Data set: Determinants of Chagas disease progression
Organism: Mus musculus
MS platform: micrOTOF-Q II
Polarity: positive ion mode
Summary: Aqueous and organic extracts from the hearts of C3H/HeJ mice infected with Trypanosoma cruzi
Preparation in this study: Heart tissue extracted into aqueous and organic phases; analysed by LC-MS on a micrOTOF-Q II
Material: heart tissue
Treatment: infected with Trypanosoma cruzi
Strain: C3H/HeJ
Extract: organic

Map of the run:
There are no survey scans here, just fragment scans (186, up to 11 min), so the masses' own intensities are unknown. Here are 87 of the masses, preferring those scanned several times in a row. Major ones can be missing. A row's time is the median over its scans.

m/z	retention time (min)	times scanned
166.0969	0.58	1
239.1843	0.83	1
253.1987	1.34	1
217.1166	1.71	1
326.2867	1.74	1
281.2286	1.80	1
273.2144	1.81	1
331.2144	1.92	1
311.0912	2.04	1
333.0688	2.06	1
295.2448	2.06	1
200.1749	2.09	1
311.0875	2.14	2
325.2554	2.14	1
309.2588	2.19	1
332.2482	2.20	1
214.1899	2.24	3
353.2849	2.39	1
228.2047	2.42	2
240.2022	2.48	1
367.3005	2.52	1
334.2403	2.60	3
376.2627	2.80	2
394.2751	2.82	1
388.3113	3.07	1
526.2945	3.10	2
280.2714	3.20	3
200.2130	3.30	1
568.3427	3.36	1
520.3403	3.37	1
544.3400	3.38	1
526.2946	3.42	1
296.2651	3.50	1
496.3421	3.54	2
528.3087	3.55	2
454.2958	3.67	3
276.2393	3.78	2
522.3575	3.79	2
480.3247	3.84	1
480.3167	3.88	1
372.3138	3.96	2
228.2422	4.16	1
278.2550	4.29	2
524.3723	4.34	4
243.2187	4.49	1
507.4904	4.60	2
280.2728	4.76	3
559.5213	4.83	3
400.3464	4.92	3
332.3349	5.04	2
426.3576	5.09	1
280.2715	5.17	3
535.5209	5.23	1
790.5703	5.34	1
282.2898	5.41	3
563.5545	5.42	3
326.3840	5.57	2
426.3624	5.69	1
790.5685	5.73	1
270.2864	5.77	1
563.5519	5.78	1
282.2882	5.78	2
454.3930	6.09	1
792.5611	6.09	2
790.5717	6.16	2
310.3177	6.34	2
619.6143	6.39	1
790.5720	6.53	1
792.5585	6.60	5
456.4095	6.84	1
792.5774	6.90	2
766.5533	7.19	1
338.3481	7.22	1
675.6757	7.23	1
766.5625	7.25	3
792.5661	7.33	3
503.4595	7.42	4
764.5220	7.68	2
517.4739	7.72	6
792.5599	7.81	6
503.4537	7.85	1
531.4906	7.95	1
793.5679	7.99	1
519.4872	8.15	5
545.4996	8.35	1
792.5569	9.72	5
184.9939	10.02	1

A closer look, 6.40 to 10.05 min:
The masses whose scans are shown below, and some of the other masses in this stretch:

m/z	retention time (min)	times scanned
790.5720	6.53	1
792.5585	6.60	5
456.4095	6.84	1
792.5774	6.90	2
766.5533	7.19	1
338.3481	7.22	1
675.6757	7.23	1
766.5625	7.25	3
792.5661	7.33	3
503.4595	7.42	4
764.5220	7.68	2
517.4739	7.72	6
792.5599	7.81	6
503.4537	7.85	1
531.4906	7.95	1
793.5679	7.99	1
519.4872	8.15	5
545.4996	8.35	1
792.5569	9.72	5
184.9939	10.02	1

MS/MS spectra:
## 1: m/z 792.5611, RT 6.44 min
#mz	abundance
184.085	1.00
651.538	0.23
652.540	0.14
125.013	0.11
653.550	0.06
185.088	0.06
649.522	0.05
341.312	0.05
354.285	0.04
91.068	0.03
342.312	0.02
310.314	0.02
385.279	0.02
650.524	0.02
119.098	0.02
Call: Tentative composition C45H79NO8P+. Class: Glycerophospholipids.
Fragment ions:
  652.540 C39H75NO4P+
  651.538 C43H71O4+

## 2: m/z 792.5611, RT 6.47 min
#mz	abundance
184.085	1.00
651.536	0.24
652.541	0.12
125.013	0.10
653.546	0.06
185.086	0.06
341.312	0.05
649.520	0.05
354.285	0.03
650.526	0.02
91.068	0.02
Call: Lipid PE 40:6 (C45H78NO8P, [M+H]+); chains and positions are not fixed.
Fragment ions:
  651.536 C43H71O4+

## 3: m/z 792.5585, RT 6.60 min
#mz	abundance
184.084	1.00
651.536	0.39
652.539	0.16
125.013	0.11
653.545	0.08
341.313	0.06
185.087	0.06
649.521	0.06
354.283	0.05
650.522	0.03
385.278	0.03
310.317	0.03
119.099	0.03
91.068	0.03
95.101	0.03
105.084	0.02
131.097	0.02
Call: Fragments are those of a phosphatidylethanolamine. Mass fits PE 40:6, C45H78NO8P, as [M+H]+.
Fragment ions:
  651.536 C43H71O4+
  354.283 C24H36NO+

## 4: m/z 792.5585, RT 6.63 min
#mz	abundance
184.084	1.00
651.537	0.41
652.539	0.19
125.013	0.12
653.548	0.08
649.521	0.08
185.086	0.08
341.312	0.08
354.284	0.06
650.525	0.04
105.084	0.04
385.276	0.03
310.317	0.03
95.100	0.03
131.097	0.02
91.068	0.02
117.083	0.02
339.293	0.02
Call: [M+H]+ of PE 40:6, C45H78NO8P (rule-based lipid annotation). Only the total of carbons and double bonds is known.
Fragment ions:
  651.537 C43H71O4+
  650.525 C39H73NO4P+
  354.284 C24H36NO+

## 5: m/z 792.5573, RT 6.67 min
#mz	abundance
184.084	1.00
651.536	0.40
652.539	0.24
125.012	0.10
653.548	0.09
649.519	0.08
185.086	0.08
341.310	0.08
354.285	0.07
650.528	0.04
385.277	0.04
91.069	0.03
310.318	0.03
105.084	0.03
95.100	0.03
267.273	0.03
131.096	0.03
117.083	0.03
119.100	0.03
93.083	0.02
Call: PE 40:6, C45H78NO8P, [M+H]+; phosphatidylethanolamine by its class-specific fragments.
Fragment ions:
  652.539 C39H75NO4P+
  651.536 C43H71O4+
  650.528 C39H73NO4P+

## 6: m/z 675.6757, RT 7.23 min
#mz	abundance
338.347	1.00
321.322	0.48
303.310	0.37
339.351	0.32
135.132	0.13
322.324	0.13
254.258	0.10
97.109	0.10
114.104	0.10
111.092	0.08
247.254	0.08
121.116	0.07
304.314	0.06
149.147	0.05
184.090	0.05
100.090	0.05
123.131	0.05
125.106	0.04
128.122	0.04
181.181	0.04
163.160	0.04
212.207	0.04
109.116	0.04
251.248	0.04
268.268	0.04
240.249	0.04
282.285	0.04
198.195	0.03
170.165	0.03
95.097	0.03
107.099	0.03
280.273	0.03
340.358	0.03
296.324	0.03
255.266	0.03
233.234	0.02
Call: Tentative composition C44H87N2O2+. A better scan would help confirm this. Much of the strong signal is not assigned to this ion.

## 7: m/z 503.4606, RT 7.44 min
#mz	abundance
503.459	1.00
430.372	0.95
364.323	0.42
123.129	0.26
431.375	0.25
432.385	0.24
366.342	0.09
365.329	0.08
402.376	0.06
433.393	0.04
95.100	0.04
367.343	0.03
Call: Tentative formulas, best first: C32H59N2O2+ 0.26.

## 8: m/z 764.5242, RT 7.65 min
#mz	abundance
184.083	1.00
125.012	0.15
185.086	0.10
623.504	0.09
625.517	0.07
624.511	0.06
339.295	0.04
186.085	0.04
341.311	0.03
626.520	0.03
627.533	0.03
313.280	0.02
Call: Tentative composition C43H75NO8P+.

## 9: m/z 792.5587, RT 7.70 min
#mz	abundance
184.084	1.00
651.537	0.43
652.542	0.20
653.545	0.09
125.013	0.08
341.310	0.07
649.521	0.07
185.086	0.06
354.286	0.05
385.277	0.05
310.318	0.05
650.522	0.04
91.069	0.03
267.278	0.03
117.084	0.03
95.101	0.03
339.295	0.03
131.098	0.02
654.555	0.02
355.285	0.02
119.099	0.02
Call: PE 40:6, C45H78NO8P, [M+H]+; phosphatidylethanolamine by its class-specific fragments. Only the total of carbons and double bonds is known.
Fragment ions:
  651.537 C43H71O4+

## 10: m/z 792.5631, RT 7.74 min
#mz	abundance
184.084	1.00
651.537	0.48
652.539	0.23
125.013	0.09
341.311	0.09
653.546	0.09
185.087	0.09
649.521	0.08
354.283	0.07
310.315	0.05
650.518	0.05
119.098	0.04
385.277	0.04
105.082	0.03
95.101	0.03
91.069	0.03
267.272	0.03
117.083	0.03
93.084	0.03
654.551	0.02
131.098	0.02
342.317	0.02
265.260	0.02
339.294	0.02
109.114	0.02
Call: Tentative composition C45H79NO8P+. Much of the strong signal is not assigned to this ion.

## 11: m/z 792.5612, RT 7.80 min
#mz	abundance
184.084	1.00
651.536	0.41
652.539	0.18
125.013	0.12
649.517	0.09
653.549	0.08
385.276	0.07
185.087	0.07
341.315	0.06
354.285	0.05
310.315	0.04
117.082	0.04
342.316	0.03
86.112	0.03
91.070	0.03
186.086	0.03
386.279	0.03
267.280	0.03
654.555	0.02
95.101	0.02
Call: PE 40:6, C45H78NO8P, [M+H]+; phosphatidylethanolamine by its class-specific fragments.
Fragment ions:
  651.536 C43H71O4+

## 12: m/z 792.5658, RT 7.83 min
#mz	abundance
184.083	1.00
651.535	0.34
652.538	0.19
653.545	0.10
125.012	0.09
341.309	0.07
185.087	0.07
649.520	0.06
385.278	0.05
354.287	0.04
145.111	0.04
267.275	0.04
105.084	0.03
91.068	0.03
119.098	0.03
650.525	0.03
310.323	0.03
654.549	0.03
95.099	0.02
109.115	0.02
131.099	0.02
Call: Tentative composition C45H79NO8P+. A better scan would help confirm this.

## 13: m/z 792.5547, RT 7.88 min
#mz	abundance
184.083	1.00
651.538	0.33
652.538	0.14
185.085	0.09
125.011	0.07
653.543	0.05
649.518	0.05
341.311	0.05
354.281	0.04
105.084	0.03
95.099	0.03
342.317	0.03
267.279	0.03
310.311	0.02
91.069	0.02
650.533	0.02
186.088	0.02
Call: Level 3: PE 40:6 | C45H78NO8P | [M+H]+.
Fragment ions:
  651.538 C43H71O4+

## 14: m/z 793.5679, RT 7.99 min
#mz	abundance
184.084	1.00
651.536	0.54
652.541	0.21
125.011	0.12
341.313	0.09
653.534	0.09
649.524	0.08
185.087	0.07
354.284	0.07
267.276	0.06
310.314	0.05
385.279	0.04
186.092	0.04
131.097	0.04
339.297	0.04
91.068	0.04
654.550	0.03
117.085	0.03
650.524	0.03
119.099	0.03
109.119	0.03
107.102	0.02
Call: Tentative composition C45H79NO8P+. The selected precursor is its M+1 isotope peak.

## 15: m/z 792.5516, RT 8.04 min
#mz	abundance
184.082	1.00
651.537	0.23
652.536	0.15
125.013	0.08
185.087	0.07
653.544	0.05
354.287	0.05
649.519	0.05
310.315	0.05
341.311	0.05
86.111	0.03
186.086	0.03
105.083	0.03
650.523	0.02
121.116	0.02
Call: The ion is C45H79NO8P+.

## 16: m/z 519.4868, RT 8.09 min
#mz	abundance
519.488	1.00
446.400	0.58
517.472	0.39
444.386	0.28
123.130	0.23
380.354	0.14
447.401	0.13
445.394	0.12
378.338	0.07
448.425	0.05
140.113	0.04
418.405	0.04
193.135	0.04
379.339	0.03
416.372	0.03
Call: Tentative formulas, best first: C33H63N2O2+ 0.14.

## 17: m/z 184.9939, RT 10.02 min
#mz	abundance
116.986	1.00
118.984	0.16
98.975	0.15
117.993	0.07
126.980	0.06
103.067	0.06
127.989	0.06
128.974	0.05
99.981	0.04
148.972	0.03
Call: Reads as inorganic or metal-containing ion.

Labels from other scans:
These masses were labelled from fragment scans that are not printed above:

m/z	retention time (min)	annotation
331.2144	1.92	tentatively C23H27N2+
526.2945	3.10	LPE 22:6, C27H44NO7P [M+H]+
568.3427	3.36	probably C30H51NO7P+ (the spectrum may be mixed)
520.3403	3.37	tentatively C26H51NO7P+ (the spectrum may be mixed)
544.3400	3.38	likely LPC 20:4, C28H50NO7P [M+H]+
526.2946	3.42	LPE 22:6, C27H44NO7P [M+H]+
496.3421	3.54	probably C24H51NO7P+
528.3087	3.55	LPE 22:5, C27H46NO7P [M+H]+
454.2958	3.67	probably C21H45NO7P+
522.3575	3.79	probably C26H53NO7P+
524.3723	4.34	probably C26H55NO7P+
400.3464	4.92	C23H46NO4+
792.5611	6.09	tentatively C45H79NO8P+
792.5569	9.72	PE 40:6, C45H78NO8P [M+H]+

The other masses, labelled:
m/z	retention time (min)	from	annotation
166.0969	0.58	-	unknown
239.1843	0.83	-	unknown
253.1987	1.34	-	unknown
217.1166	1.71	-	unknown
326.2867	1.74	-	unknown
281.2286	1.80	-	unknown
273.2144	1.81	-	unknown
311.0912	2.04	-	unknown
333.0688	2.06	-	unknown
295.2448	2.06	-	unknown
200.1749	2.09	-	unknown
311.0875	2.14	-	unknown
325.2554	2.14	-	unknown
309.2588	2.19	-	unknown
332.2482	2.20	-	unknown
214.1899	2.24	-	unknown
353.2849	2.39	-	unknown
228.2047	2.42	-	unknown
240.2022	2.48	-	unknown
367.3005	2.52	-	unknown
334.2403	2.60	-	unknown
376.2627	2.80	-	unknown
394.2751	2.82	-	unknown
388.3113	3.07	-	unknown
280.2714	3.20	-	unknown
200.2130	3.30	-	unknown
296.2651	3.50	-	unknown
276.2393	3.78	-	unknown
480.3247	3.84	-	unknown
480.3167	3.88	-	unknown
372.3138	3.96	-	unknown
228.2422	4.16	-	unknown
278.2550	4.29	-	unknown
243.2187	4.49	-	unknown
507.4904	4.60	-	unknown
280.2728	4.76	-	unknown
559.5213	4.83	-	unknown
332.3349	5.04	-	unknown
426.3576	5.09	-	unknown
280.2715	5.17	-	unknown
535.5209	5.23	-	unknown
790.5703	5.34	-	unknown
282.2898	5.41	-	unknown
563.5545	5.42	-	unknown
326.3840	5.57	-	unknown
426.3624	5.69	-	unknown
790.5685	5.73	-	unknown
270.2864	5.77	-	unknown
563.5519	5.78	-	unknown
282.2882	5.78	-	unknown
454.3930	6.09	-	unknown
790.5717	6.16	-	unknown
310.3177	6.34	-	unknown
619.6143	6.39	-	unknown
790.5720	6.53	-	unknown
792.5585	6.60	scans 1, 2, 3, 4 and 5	PE 40:6, C45H78NO8P [M+H]+
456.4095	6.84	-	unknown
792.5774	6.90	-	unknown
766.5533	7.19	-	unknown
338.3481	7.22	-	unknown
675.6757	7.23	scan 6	tentatively C44H87N2O2+ (the spectrum may be mixed)
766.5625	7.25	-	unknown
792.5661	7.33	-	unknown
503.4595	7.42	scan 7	unknown
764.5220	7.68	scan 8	tentatively C43H75NO8P+
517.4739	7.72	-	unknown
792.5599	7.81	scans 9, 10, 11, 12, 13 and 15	PE 40:6, C45H78NO8P [M+H]+
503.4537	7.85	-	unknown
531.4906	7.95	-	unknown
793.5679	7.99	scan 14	perhaps an isotope peak of C45H79NO8P+
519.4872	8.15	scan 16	unknown
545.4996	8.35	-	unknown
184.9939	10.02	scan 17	probably an inorganic or metal-containing ion